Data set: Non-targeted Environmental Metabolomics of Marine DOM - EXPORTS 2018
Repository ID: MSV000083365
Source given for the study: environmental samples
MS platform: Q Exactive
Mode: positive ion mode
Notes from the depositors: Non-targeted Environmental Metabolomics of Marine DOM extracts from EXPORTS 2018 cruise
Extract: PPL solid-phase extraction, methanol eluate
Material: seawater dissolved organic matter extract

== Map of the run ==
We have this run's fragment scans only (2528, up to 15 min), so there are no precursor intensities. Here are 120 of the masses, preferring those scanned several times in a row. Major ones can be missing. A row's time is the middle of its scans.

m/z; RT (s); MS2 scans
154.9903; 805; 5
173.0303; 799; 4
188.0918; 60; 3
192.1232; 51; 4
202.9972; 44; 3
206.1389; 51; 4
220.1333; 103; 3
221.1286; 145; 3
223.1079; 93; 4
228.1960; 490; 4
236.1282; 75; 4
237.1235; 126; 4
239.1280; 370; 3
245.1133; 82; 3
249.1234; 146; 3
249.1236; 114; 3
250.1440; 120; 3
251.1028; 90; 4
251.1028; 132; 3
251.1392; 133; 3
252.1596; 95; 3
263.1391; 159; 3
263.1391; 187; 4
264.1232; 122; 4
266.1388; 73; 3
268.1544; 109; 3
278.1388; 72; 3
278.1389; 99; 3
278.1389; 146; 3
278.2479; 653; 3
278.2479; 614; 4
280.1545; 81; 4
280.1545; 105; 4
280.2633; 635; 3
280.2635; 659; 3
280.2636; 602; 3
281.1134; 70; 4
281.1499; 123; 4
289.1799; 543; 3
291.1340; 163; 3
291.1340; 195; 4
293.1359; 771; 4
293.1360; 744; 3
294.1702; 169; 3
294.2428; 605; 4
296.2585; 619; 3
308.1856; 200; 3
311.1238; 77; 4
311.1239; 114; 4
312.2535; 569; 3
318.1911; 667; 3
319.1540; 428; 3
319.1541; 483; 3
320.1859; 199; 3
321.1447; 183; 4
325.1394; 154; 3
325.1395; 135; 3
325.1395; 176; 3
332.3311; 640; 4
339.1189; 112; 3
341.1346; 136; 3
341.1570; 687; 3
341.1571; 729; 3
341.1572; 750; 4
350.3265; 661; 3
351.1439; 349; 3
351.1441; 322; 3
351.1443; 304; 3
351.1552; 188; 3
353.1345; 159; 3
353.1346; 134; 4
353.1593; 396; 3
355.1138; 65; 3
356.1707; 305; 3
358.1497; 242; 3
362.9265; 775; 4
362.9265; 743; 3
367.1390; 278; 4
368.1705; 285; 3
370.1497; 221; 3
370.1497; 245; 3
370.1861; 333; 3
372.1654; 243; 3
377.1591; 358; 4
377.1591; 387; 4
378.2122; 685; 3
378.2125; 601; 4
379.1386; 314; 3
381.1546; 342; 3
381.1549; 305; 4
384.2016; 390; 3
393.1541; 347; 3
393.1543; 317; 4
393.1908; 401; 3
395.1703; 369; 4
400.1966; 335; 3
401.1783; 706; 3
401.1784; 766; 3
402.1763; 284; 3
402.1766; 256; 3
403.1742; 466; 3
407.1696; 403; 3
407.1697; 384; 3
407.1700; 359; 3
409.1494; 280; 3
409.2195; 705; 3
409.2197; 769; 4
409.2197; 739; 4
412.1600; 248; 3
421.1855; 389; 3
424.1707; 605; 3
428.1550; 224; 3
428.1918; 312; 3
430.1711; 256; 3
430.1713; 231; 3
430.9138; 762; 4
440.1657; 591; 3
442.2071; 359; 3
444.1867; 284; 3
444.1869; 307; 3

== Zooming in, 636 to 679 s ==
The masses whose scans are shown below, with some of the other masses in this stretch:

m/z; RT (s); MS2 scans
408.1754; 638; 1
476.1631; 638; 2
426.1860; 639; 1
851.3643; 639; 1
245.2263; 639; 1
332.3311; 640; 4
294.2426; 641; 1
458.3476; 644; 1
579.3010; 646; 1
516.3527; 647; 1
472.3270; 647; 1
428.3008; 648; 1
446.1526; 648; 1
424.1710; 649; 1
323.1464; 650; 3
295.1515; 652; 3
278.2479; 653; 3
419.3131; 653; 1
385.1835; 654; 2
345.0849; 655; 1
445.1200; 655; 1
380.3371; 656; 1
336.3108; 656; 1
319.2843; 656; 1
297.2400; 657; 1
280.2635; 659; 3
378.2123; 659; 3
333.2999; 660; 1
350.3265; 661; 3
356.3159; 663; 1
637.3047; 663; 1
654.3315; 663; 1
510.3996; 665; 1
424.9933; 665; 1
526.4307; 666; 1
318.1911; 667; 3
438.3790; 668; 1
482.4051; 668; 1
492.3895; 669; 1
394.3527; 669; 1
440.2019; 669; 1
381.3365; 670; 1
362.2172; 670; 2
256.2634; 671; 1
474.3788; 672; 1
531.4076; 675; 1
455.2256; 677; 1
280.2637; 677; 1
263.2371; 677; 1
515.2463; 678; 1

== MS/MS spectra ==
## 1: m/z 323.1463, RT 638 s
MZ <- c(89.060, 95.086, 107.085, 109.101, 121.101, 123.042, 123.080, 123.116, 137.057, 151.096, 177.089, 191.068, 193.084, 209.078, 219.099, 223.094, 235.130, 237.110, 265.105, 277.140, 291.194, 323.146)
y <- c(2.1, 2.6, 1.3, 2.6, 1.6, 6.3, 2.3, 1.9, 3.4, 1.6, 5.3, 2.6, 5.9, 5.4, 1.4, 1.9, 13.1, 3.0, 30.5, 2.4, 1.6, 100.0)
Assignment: Likely formula C15H24O6 ([M+Na]+, ion C15H24NaO6+). Estimated probability 0.87.
Annotated peaks:
- 89.060 C4H9O2+
- 95.086 C7H11+
- 107.085 C8H11+
- 109.101 C8H13+
- 121.101 C9H13+
- 123.042 C5H8NaO2+
- 123.116 C9H15+
- 137.057 C6H10NaO2+ (C9H14O4 lost)
- 151.096 C6H15O4+ (C9H9NaO2 lost)
- 177.089 C9H14NaO2+ (C6H10O4 lost)
- 191.068 C9H12NaO3+ (C6H12O3 lost)
- 193.084 C9H14NaO3+ (C6H10O3 lost)
- 209.078 C9H14NaO4+ (C6H10O2 lost)
- 219.099 C11H16NaO3+ (C4H8O3 lost)
- 223.094 C10H16NaO4+ (C5H8O2 lost)
- 235.130 C12H20NaO3+ (C3H4O3 lost)
- 237.110 C11H18NaO4+ (C4H6O2 lost)
- 265.105 C12H18NaO5+ (C3H6O lost)
- 277.140 C14H22NaO4+ (CH2O2 lost)
- 323.146 precursor

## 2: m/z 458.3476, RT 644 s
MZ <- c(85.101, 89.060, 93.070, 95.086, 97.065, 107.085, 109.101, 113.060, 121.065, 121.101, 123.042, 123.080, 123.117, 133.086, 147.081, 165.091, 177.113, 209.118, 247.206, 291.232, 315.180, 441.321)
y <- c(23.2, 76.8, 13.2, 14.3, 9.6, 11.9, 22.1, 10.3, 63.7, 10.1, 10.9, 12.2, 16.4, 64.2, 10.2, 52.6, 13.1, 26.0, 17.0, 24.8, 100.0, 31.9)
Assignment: Likely formula C25H44O6 ([M+NH4]+, ion C25H48NO6+). Estimated probability 0.96. Class: Benzene and substituted derivatives.
Annotated peaks:
- 85.101 C6H13+
- 93.070 C7H9+
- 95.086 C7H11+
- 97.065 C6H9O+
- 107.085 C8H11+
- 109.101 C8H13+
- 113.060 C6H9O2+
- 121.065 C8H9O+
- 121.101 C9H13+
- 123.117 C9H15+
- 147.081 C10H11O+
- 165.091 C10H13O2+
- 209.118 C12H17O3+
- 247.206 C17H27O+
- 315.180 C16H27O6+ (C9H21N lost)
- 441.321 C25H45O6+ (NH3 lost)
Chance of each structure for C25H44O6 [M+NH4]+:
- CCCCCCC(C)(C)c1ccc(OCCOCCOCCOCCOCCO)cc1 (28%)
- CCCCCCCCCc1ccc(OCCOCCOCCOCCOCCO)cc1 (14%)
- something else (58%)

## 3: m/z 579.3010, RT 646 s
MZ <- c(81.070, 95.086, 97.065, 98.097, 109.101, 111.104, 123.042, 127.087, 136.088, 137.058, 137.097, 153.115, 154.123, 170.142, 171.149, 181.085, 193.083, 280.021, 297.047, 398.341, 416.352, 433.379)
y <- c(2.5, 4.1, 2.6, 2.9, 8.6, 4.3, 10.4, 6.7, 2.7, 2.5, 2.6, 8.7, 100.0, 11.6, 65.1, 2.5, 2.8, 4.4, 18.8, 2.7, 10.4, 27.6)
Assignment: Small ions: 171.149 C9H19N2O+, 154.123 C9H16NO+, 127.087 C6H11N2O+, 109.101 C8H13+. Formula: undetermined. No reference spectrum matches.

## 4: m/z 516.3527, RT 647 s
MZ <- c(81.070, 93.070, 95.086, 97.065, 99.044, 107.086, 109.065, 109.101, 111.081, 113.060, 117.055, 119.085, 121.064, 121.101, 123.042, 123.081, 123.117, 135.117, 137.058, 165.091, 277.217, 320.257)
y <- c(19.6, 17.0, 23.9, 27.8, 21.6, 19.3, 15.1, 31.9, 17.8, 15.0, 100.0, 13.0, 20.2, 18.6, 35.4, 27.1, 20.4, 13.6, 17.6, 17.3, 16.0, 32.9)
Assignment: Likely formula C27H46O8 ([M+NH4]+, ion C27H50NO8+). Estimated probability 0.80.
Annotated peaks:
- 81.070 C6H9+
- 93.070 C7H9+
- 95.086 C7H11+
- 97.065 C6H9O+
- 99.044 C5H7O2+
- 107.086 C8H11+
- 109.065 C7H9O+
- 109.101 C8H13+
- 111.081 C7H11O+
- 113.060 C6H9O2+
- 117.055 C5H9O3+
- 119.085 C9H11+
- 121.064 C8H9O+
- 121.101 C9H13+
- 123.117 C9H15+
- 135.117 C10H15+
- 165.091 C10H13O2+
- 277.217 C18H29O2+

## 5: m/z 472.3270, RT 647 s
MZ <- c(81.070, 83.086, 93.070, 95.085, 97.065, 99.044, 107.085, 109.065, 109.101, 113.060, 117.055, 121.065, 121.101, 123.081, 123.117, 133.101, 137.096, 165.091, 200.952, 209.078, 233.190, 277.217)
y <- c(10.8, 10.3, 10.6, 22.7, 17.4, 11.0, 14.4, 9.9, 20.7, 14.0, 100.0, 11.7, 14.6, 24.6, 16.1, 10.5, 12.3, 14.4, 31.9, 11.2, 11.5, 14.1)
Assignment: Likely formula C25H42O7 ([M+NH4]+, ion C25H46NO7+). Estimated probability 0.90.
Annotated peaks:
- 81.070 C6H9+
- 83.086 C6H11+
- 93.070 C7H9+
- 95.085 C7H11+
- 97.065 C6H9O+
- 99.044 C5H7O2+
- 107.085 C8H11+
- 109.065 C7H9O+
- 109.101 C8H13+
- 113.060 C6H9O2+
- 117.055 C5H9O3+
- 121.065 C8H9O+
- 121.101 C9H13+
- 123.117 C9H15+
- 133.101 C10H13+
- 137.096 C9H13O+
- 165.091 C10H13O2+
- 233.190 C16H25O+
- 277.217 C18H29O2+ (C7H17NO5 lost)

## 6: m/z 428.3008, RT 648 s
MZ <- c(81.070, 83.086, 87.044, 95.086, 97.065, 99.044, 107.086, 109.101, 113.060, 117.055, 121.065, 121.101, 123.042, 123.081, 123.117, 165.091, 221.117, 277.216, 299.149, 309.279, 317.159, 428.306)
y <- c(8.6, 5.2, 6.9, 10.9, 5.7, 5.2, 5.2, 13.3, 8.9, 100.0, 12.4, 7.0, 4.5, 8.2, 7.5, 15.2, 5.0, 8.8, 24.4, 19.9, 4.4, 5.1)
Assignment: Likely formula C23H38O6 ([M+NH4]+, ion C23H42NO6+). Estimated probability 0.95. Class: Fatty Acyls.
Annotated peaks:
- 81.070 C6H9+
- 83.086 C6H11+
- 87.044 C4H7O2+
- 95.086 C7H11+
- 97.065 C6H9O+
- 99.044 C5H7O2+
- 107.086 C8H11+
- 109.101 C8H13+
- 113.060 C6H9O2+
- 117.055 C5H9O3+
- 121.065 C8H9O+
- 121.101 C9H13+
- 123.117 C9H15+
- 165.091 C10H13O2+
- 221.117 C13H17O3+
- 277.216 C18H29O2+ (C5H13NO4 lost)
- 299.149 C15H23O6+ (C8H19N lost)
- 309.279 C20H37O2+ (C3H5NO4 lost)
- 428.306 precursor

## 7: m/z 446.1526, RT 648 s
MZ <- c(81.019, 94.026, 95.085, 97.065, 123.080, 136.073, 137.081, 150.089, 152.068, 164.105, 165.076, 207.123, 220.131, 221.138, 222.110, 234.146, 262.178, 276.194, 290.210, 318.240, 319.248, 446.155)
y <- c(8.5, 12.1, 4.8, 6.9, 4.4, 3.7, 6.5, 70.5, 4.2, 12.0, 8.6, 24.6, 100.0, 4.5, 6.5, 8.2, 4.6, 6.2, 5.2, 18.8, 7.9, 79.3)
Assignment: Small ions: 165.076 C6H13O5+, 137.081 C5H13O4+, 97.065 C6H9O+. Formula: undetermined. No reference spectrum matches.

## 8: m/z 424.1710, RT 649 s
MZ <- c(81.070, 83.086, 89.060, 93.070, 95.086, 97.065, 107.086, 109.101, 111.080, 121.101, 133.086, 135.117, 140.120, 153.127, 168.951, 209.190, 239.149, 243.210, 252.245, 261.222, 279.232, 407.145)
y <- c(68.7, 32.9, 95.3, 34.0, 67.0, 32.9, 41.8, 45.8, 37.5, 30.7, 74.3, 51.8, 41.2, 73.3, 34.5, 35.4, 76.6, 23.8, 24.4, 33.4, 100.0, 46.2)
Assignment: Losses from the precursor: NH3 to 407.145. Small ions: 153.127 C10H17O+, 135.117 C10H15+, 133.086 C6H13O3+, 121.101 C9H13+, 111.080 C7H11O+, 109.101 C8H13+, 107.086 C8H11+, 97.065 C6H9O+, 95.086 C7H11+, 93.070 C7H9+, 89.060 C4H9O2+, 83.086 C6H11+, 81.070 C6H9+. Possible markers: 133.086 (polyethylene glycol unit), 89.060 (polyethylene glycol unit). Formula: undetermined. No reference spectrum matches.

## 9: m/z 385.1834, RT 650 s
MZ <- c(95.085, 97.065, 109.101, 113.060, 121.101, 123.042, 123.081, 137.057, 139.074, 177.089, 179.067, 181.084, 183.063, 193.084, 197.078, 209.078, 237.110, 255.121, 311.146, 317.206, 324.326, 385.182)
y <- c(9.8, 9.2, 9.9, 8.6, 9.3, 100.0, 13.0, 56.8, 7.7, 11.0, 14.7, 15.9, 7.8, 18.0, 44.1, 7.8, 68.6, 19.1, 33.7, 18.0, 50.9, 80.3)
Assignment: Best ion formula, uncertain: C17H30NaO8+. Estimated probability 0.62.
Annotated peaks:
- 95.085 C7H11+
- 97.065 C6H9O+
- 109.101 C8H13+
- 113.060 C6H9O2+
- 121.101 C9H13+
- 123.042 C5H8NaO2+
- 137.057 C6H10NaO2+
- 139.074 C6H12NaO2+
- 177.089 C9H14NaO2+
- 179.067 C8H12NaO3+
- 181.084 C8H14NaO3+
- 183.063 C7H12NaO4+
- 193.084 C9H14NaO3+ (C8H16O5 lost)
- 197.078 C8H14NaO4+ (C9H16O4 lost)
- 209.078 C9H14NaO4+ (C8H16O4 lost)
- 237.110 C11H18NaO4+ (C6H12O4 lost)
- 255.121 C11H20NaO5+ (C6H10O3 lost)
- 311.146 C14H24NaO6+ (C3H6O2 lost)
- 385.182 precursor

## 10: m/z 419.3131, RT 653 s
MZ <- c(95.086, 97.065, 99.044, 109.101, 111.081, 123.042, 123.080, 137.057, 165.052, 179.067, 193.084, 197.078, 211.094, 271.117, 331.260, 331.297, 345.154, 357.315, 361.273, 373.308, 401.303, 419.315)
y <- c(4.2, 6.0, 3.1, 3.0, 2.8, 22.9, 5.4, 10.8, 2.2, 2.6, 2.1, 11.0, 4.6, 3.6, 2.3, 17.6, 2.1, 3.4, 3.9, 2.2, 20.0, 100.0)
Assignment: Likely formula C24H44O4 ([M+Na]+, ion C24H44NaO4+). Estimated probability 0.92.
Annotated peaks:
- 95.086 C7H11+
- 97.065 C6H9O+
- 99.044 C5H7O2+
- 109.101 C8H13+
- 111.081 C7H11O+
- 123.042 C5H8NaO2+
- 137.057 C6H10NaO2+
- 165.052 C7H10NaO3+
- 179.067 C8H12NaO3+
- 193.084 C9H14NaO3+
- 197.078 C8H14NaO4+
- 211.094 C9H16NaO4+
- 331.260 C20H36NaO2+ (C4H8O2 lost)
- 331.297 C21H40NaO+ (C3H4O3 lost)
- 373.308 C23H42NaO2+ (CH2O2 lost)
- 401.303 C24H42NaO3+ (H2O lost)
- 419.315 precursor

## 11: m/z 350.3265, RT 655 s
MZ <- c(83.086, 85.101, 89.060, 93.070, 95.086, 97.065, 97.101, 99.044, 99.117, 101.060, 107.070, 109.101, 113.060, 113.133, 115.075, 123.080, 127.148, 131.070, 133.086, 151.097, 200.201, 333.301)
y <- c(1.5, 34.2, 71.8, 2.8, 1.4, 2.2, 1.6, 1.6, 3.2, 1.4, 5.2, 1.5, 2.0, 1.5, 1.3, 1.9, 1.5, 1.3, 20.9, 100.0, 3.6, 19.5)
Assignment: Tentatively 2-[2-(2-tridecoxyethoxy)ethoxy]ethanol, CCCCCCCCCCCCCOCCOCCOCCO or a related isomer (C19H40O4, [M+NH4]+). Estimated probability 0.58. Class: Organooxygen compounds.
Annotated peaks:
- 85.101 C6H13+
- 107.070 C4H11O3+
- 151.097 C6H15O4+ (C13H29N lost)
- 333.301 C19H41O4+ (NH3 lost)

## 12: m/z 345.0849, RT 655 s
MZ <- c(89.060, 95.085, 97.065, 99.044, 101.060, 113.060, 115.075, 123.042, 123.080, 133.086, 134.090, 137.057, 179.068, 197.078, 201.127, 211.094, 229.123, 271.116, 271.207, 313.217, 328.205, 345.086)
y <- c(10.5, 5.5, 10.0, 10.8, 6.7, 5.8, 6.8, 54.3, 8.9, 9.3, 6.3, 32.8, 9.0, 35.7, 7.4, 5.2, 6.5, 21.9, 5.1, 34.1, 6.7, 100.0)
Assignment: Small ions: 133.086 C6H13O3+, 115.075 C6H11O2+, 113.060 C6H9O2+, 101.060 C5H9O2+, 99.044 C5H7O2+, 97.065 C6H9O+, 95.085 C7H11+, 89.060 C4H9O2+. Possible markers: 133.086 (polyethylene glycol unit), 89.060 (polyethylene glycol unit). Formula: undetermined. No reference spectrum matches.

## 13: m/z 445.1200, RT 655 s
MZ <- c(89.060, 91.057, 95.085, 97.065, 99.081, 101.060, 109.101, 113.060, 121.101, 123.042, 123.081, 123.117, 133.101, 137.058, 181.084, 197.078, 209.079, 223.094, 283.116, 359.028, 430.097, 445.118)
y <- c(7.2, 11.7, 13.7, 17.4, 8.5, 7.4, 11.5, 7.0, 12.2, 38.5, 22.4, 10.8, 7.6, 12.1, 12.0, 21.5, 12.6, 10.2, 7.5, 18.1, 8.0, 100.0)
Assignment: Best ion formula, uncertain: C20H26KN2O5S+. This scan alone may not settle the call. Estimated probability 0.88.
Annotated peaks:
- 91.057 C4H11S+
- 95.085 C7H11+
- 97.065 C6H9O+
- 99.081 C6H11O+
- 101.060 C5H9O2+
- 109.101 C8H13+
- 113.060 C6H9O2+
- 121.101 C9H13+
- 123.117 C9H15+
- 133.101 C10H13+
- 283.116 C18H19OS+ (C2H7KN2O4 lost)
- 430.097 C19H23KN2O5S+•
- 445.118 precursor

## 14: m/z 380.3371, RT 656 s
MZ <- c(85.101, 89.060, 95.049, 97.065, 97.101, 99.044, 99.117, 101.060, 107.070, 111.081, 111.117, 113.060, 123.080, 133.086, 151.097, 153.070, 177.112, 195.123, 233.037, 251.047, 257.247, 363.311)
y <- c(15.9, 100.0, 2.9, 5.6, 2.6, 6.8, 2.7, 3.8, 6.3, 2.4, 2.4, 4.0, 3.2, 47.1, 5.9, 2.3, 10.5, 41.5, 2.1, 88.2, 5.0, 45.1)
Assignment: [M+NH4]+ of C20H42O5; probably 3,6,9,12-Tetraoxatetracosan-1-ol, CCCCCCCCCCCCOCCOCCOCCOCCO or a near isomer. Estimated probability 0.72. Class: Organooxygen compounds.
Annotated peaks:
- 85.101 C6H13+
- 97.065 C6H9O+
- 99.044 C5H7O2+
- 107.070 C4H11O3+
- 151.097 C6H15O4+
- 195.123 C8H19O5+ (C12H27N lost)
- 363.311 C20H43O5+ (NH3 lost)

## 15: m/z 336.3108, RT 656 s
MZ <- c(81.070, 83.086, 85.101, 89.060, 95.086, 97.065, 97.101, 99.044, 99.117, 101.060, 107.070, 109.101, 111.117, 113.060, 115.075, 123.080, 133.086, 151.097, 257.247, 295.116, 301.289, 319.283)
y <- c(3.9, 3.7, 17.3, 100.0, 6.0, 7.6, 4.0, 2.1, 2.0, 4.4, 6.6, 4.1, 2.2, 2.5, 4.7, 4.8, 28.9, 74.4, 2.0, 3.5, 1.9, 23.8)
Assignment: [M+NH4]+ of C18H38O4; probably Triethylene Glycol Monododecyl Ether, CCCCCCCCCCCCOCCOCCOCCO or a near isomer. Estimated probability 0.71. Class: Organooxygen compounds.
Annotated peaks:
- 85.101 C6H13+
- 95.086 C7H11+
- 97.065 C6H9O+
- 97.101 C7H13+
- 101.060 C5H9O2+
- 107.070 C4H11O3+
- 109.101 C8H13+
- 115.075 C6H11O2+
- 151.097 C6H15O4+ (C12H27N lost)
- 319.283 C18H39O4+ (NH3 lost)

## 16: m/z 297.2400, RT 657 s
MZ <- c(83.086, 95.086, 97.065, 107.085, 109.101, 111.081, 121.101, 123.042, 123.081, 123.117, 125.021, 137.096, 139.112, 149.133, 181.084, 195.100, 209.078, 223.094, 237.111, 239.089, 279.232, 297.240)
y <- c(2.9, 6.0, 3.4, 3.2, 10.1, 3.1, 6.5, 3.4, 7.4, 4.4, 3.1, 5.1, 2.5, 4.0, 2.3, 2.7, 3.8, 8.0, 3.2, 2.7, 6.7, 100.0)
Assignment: Small ions: 97.065 C6H9O+, 95.086 C7H11+, 83.086 C6H11+. Formula: undetermined. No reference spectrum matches.

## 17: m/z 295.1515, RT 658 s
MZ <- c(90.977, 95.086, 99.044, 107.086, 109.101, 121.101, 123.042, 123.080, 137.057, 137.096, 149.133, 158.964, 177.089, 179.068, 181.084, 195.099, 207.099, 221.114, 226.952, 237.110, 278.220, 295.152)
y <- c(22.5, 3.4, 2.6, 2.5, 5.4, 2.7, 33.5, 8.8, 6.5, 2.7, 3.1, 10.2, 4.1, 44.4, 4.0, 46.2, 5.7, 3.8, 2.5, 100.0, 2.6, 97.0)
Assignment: Best ion formula, uncertain: C14H24NaO5+. Estimated probability 0.58.
Annotated peaks:
- 109.101 C8H13+ (C6H11NaO5 lost)
- 123.042 C5H8NaO2+ (C9H16O3 lost)
- 137.057 C6H10NaO2+ (C8H14O3 lost)
- 177.089 C9H14NaO2+ (C5H10O3 lost)
- 179.068 C8H12NaO3+ (C6H12O2 lost)
- 181.084 C8H14NaO3+ (C6H10O2 lost)
- 195.099 C9H16NaO3+ (C5H8O2 lost)
- 207.099 C10H16NaO3+ (C4H8O2 lost)
- 237.110 C11H18NaO4+ (C3H6O lost)
- 295.152 precursor

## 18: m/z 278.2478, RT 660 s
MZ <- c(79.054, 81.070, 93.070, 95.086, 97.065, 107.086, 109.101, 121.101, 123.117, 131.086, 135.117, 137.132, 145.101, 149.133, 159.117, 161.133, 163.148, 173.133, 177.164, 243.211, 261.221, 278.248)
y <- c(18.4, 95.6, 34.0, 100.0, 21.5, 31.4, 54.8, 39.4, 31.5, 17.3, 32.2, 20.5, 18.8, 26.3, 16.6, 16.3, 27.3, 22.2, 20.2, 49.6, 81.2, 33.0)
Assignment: Ion formula C18H32NO+; adduct and structure open. Estimated probability 0.96.
Annotated peaks:
- 79.054 C6H7+ (C12H25NO lost)
- 81.070 C6H9+ (C12H23NO lost)
- 93.070 C7H9+ (C11H23NO lost)
- 95.086 C7H11+ (C11H21NO lost)
- 97.065 C6H9O+ (C12H23N lost)
- 107.086 C8H11+ (C10H21NO lost)
- 109.101 C8H13+ (C10H19NO lost)
- 121.101 C9H13+ (C9H19NO lost)
- 123.117 C9H15+ (C9H17NO lost)
- 131.086 C10H11+
- 135.117 C10H15+ (C8H17NO lost)
- 137.132 C10H17+ (C8H15NO lost)
- 145.101 C11H13+
- 149.133 C11H17+ (C7H15NO lost)
- 161.133 C12H17+ (C6H15NO lost)
- 163.148 C12H19+ (C6H13NO lost)
- 177.164 C13H21+ (C5H11NO lost)
- 243.211 C18H27+ (H2O + NH3 lost)
- 261.221 C18H29O+ (NH3 lost)
- 278.248 precursor

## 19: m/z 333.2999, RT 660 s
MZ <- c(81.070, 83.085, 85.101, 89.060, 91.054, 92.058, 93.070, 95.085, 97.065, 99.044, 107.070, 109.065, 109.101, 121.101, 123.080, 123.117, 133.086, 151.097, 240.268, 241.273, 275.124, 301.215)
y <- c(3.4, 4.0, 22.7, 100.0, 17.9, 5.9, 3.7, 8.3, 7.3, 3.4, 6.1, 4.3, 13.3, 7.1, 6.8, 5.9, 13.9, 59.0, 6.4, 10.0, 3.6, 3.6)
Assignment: Elutes with scan 11, and together they fit one molecule, C19H40O4, as [M+NH4]+ there and [M+H]+ here. Tentatively 2-[2-(2-tridecoxyethoxy)ethoxy]ethanol, CCCCCCCCCCCCCOCCOCCOCCO or a related isomer (C19H40O4, [M+H]+). Estimated probability 0.59. Class: Organooxygen compounds.
Annotated peaks:
- 85.101 C6H13+
- 91.054 C7H7+
- 95.085 C7H11+
- 97.065 C6H9O+
- 107.070 C4H11O3+
- 109.065 C7H9O+
- 109.101 C8H13+
- 121.101 C9H13+
- 123.117 C9H15+
- 151.097 C6H15O4+ (C13H26 lost)

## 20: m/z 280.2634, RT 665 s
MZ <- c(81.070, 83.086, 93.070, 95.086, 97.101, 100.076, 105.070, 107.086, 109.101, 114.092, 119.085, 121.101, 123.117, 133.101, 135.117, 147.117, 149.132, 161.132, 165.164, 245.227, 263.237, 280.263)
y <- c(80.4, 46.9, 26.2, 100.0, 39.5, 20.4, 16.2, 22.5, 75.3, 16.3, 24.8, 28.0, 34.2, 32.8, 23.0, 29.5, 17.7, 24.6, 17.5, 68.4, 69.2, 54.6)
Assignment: Ion formula C18H34NO+; adduct and structure open. Estimated probability 0.99. Class: Fatty Acyls.
Annotated peaks:
- 81.070 C6H9+ (C12H25NO lost)
- 83.086 C6H11+ (C12H23NO lost)
- 93.070 C7H9+ (C11H25NO lost)
- 95.086 C7H11+ (C11H23NO lost)
- 97.101 C7H13+ (C11H21NO lost)
- 100.076 C5H10NO+ (C13H24 lost)
- 105.070 C8H9+
- 107.086 C8H11+ (C10H23NO lost)
- 109.101 C8H13+ (C10H21NO lost)
- 114.092 C6H12NO+ (C12H22 lost)
- 119.085 C9H11+
- 121.101 C9H13+ (C9H21NO lost)
- 123.117 C9H15+ (C9H19NO lost)
- 133.101 C10H13+
- 135.117 C10H15+ (C8H19NO lost)
- 147.117 C11H15+
- 149.132 C11H17+ (C7H17NO lost)
- 165.164 C12H21+ (C6H13NO lost)
- 245.227 C18H29+ (H2O + NH3 lost)
- 263.237 C18H31O+ (NH3 lost)
- 280.263 precursor

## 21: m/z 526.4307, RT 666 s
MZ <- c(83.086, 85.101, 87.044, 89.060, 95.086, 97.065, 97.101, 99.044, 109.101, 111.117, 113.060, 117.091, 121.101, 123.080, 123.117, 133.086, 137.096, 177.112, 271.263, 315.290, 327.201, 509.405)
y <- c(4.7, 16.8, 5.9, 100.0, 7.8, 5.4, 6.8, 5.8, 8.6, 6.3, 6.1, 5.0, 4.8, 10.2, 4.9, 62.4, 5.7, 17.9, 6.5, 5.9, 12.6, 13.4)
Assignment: Likely formula C27H56O8 ([M+NH4]+, ion C27H60NO8+). Estimated probability 0.91. Class: Organooxygen compounds.
Annotated peaks:
- 83.086 C6H11+
- 85.101 C6H13+
- 87.044 C4H7O2+
- 95.086 C7H11+
- 97.065 C6H9O+
- 97.101 C7H13+
- 99.044 C5H7O2+
- 109.101 C8H13+
- 111.117 C8H15+
- 113.060 C6H9O2+
- 117.091 C6H13O2+
- 121.101 C9H13+
- 123.117 C9H15+
- 137.096 C9H13O+
- 271.263 C17H35O2+
- 327.201 C14H31O8+ (C13H29N lost)
- 509.405 C27H57O8+ (NH3 lost)
Chance of each structure for C27H56O8 [M+NH4]+:
- CCCCCCCCCCCCCOCCOCCOCCOCCOCCOCCOCCO (19%)
- CCCCCCCCCCCC(C)OCCOCCOCCOCCOCCOCCOCCO (in silico) (10%)
- something else (71%)

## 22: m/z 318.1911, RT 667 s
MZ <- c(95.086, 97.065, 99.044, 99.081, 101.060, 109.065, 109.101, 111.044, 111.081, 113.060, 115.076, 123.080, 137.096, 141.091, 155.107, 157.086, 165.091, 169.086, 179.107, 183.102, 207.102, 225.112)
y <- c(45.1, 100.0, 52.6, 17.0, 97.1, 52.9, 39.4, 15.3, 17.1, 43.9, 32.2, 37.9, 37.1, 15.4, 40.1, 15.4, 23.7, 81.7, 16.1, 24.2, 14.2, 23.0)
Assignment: Ion formula C15H28NO6+; adduct and structure open. Estimated probability 0.94.
Annotated peaks:
- 95.086 C7H11+
- 97.065 C6H9O+
- 99.044 C5H7O2+
- 99.081 C6H11O+
- 101.060 C5H9O2+
- 109.065 C7H9O+
- 109.101 C8H13+
- 111.044 C6H7O2+
- 111.081 C7H11O+
- 113.060 C6H9O2+
- 115.076 C6H11O2+
- 137.096 C9H13O+ (C6H15NO5 lost)
- 141.091 C8H13O2+ (C7H15NO4 lost)
- 155.107 C9H15O2+ (C6H13NO4 lost)
- 157.086 C8H13O3+ (C7H15NO3 lost)
- 165.091 C10H13O2+
- 169.086 C9H13O3+ (C6H15NO3 lost)
- 183.102 C10H15O3+ (C5H13NO3 lost)
- 207.102 C12H15O3+
- 225.112 C12H17O4+

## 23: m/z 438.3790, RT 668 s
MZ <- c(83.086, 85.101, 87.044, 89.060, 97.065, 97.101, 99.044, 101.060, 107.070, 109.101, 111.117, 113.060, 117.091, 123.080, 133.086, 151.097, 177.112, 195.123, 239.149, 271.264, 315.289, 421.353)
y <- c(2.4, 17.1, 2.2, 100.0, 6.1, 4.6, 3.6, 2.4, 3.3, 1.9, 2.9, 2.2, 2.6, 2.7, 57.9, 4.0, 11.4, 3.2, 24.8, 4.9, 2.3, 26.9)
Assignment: Likely formula C23H48O6 ([M+NH4]+, ion C23H52NO6+). Estimated probability 0.98. Class: Organooxygen compounds.
Annotated peaks:
- 85.101 C6H13+
- 97.065 C6H9O+
- 97.101 C7H13+
- 151.097 C6H15O4+
- 239.149 C10H23O6+ (C13H29N lost)
- 421.353 C23H49O6+ (NH3 lost)

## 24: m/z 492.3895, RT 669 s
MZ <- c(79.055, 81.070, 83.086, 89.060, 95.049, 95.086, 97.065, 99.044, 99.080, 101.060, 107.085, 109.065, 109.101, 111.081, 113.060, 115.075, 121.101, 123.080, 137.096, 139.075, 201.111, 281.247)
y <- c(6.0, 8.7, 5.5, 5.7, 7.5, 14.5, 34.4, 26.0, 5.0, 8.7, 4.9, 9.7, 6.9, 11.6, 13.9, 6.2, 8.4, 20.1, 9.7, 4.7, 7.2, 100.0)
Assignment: Best ion formula, uncertain: C26H54NO7+. This ion alone may not settle the call. Estimated probability 0.85.
Annotated peaks:
- 79.055 C6H7+
- 81.070 C6H9+
- 83.086 C6H11+
- 95.049 C6H7O+
- 95.086 C7H11+
- 97.065 C6H9O+
- 99.044 C5H7O2+
- 99.080 C6H11O+
- 101.060 C5H9O2+
- 107.085 C8H11+
- 109.065 C7H9O+
- 109.101 C8H13+
- 111.081 C7H11O+
- 113.060 C6H9O2+
- 115.075 C6H11O2+
- 121.101 C9H13+
- 137.096 C9H13O+
- 139.075 C8H11O2+
- 201.111 C10H17O4+

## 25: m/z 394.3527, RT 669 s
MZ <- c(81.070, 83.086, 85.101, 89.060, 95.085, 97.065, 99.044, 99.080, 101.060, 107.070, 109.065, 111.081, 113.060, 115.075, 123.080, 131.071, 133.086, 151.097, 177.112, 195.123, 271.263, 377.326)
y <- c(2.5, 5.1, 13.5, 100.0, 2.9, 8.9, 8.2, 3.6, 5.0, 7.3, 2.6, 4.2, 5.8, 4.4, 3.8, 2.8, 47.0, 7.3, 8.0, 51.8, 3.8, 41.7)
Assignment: Likely formula C21H44O5 ([M+NH4]+, ion C21H48NO5+). Estimated probability 0.91. Class: Organooxygen compounds.
Annotated peaks:
- 83.086 C6H11+
- 85.101 C6H13+
- 97.065 C6H9O+
- 99.044 C5H7O2+
- 101.060 C5H9O2+
- 107.070 C4H11O3+
- 111.081 C7H11O+
- 113.060 C6H9O2+
- 115.075 C6H11O2+
- 151.097 C6H15O4+
- 195.123 C8H19O5+ (C13H29N lost)
- 377.326 C21H45O5+ (NH3 lost)
Chance of each structure for C21H44O5 [M+NH4]+:
- 2-[2-[2-(2-tridecoxyethoxy)ethoxy]ethoxy]ethanol, CCCCCCCCCCCCCOCCOCCOCCOCCO (13%)
- 2-[2-[2-(2-tridecan-7-yloxyethoxy)ethoxy]ethoxy]ethanol, CCCCCCC(CCCCCC)OCCOCCOCCOCCO (6%)
- CCCCCCCCCCCC(C)OCCOCCOCCOCCO (in silico) (4%)
- something else (77%)

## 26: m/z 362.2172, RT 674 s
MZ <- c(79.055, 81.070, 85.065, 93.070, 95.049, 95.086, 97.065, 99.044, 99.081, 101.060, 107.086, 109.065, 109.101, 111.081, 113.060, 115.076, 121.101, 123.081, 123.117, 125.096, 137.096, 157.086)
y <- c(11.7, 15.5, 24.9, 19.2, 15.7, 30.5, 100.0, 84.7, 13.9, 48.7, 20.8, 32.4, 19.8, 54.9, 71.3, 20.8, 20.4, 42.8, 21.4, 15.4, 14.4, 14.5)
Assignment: Likely formula C17H28O7 ([M+NH4]+, ion C17H32NO7+). Estimated probability 0.91.
Annotated peaks:
- 79.055 C6H7+
- 81.070 C6H9+
- 85.065 C5H9O+
- 93.070 C7H9+
- 95.049 C6H7O+
- 95.086 C7H11+
- 97.065 C6H9O+
- 99.044 C5H7O2+
- 99.081 C6H11O+
- 101.060 C5H9O2+
- 107.086 C8H11+
- 109.065 C7H9O+
- 109.101 C8H13+
- 111.081 C7H11O+
- 113.060 C6H9O2+
- 115.076 C6H11O2+
- 121.101 C9H13+
- 123.117 C9H15+
- 125.096 C8H13O+
- 137.096 C9H13O+
- 157.086 C8H13O3+

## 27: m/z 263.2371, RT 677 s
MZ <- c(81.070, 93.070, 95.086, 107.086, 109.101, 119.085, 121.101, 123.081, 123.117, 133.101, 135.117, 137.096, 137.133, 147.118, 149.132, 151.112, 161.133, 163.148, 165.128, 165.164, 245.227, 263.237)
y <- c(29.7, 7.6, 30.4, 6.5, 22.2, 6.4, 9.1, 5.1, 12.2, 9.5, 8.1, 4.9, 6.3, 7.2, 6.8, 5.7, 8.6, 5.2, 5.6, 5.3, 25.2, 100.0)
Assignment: Ion formula C18H31O+; adduct and structure open. Estimated probability 1.00. Class: Fatty Acyls.
Annotated peaks:
- 81.070 C6H9+ (C12H22O lost)
- 93.070 C7H9+ (C11H22O lost)
- 95.086 C7H11+ (C11H20O lost)
- 107.086 C8H11+ (C10H20O lost)
- 109.101 C8H13+ (C10H18O lost)
- 119.085 C9H11+ (C9H20O lost)
- 121.101 C9H13+ (C9H18O lost)
- 123.117 C9H15+ (C9H16O lost)
- 133.101 C10H13+ (C8H18O lost)
- 135.117 C10H15+ (C8H16O lost)
- 137.096 C9H13O+ (C9H18 lost)
- 137.133 C10H17+ (C8H14O lost)
- 147.118 C11H15+ (C7H16O lost)
- 149.132 C11H17+ (C7H14O lost)
- 151.112 C10H15O+ (C8H16 lost)
- 161.133 C12H17+ (C6H14O lost)
- 163.148 C12H19+ (C6H12O lost)
- 165.128 C11H17O+ (C7H14 lost)
- 165.164 C12H21+ (C6H10O lost)
- 245.227 C18H29+ (H2O lost)
- 263.237 precursor

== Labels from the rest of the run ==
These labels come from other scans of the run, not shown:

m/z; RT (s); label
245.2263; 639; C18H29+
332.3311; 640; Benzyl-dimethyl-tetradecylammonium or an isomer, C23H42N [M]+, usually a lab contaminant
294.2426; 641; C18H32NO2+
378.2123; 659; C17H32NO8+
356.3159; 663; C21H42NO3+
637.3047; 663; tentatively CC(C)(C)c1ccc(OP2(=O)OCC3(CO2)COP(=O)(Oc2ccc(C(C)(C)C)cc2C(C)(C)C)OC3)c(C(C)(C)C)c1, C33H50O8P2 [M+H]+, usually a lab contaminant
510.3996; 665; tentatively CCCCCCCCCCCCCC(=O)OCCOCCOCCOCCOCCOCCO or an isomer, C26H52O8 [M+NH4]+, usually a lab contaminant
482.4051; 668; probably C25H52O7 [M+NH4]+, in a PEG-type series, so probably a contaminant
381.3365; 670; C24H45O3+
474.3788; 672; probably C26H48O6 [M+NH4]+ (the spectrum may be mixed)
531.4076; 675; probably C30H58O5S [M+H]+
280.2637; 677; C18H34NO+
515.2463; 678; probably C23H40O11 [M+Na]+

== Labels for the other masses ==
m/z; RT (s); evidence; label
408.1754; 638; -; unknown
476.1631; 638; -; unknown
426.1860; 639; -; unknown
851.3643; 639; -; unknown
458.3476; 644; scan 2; probably C25H44O6 [M+NH4]+
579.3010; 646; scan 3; unknown
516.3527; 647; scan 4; probably C27H46O8 [M+NH4]+
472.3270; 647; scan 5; probably C25H42O7 [M+NH4]+
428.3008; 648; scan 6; probably C23H38O6 [M+NH4]+
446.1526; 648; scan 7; unknown
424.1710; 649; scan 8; unknown
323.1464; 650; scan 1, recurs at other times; probably C15H24O6 [M+Na]+ (perhaps background, or a peak's tail)
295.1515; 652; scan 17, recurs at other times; tentatively C14H24NaO5+ (perhaps background, or a peak's tail)
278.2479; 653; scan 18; C18H32NO+
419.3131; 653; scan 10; probably C24H44O4 [M+Na]+
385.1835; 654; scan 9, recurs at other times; tentatively C17H30NaO8+ (perhaps background, or a peak's tail)
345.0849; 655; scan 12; unknown
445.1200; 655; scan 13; tentatively C20H26KN2O5S+
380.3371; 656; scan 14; likely 3,6,9,12-Tetraoxatetracosan-1-ol or an isomer, C20H42O5 [M+NH4]+, usually a lab contaminant
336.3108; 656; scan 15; likely Triethylene Glycol Monododecyl Ether or an isomer, C18H38O4 [M+NH4]+, usually a lab contaminant
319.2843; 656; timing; probably [M+H]+ of the molecule that gives 336.3108 (likely Triethylene Glycol Monododecyl Ether or an isomer), usually a lab contaminant
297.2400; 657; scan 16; unknown
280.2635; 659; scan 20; C18H34NO+
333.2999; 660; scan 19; tentatively 2-[2-(2-tridecoxyethoxy)ethoxy]ethanol or an isomer, C19H40O4 [M+H]+, usually a lab contaminant
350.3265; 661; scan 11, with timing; probably [M+NH4]+ of the molecule that gives 333.2999 (tentatively 2-[2-(2-tridecoxyethoxy)ethoxy]ethanol or an isomer), usually a lab contaminant
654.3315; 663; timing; probably [M+NH4]+ of the molecule that gives 637.3047 (C33H50O8P2), usually a lab contaminant
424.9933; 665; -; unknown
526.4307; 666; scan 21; probably C27H56O8 [M+NH4]+, in a PEG-type series, so probably a contaminant
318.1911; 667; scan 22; C15H28NO6+
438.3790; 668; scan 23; probably C23H48O6 [M+NH4]+, in a PEG-type series, so probably a contaminant
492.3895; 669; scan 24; tentatively C26H54NO7+
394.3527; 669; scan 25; probably C21H44O5 [M+NH4]+, in a PEG-type series, so probably a contaminant
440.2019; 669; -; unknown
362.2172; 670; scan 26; probably C17H28O7 [M+NH4]+
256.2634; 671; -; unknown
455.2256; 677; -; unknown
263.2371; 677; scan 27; C18H31O+

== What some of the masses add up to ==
- At 656 s, 2 masses probably come from one molecule, likely Triethylene Glycol Monododecyl Ether or an isomer (C18H38O4), usually a lab contaminant: 336.3108 [M+NH4]+ and 319.2843 [M+H]+.
- At 660 s, 2 masses probably come from one molecule, tentatively 2-[2-(2-tridecoxyethoxy)ethoxy]ethanol or an isomer (C19H40O4), usually a lab contaminant: 333.2999 [M+H]+ and 350.3265 [M+NH4]+.
- At 663 s, 2 masses probably come from one molecule, tentatively CC(C)(C)c1ccc(OP2(=O)OCC3(CO2)COP(=O)(Oc2ccc(C(C)(C)C)cc2C(C)(C)C)OC3)c(C(C)(C)C)c1 (C33H50O8P2), usually a lab contaminant: 637.3047 [M+H]+ and 654.3315 [M+NH4]+.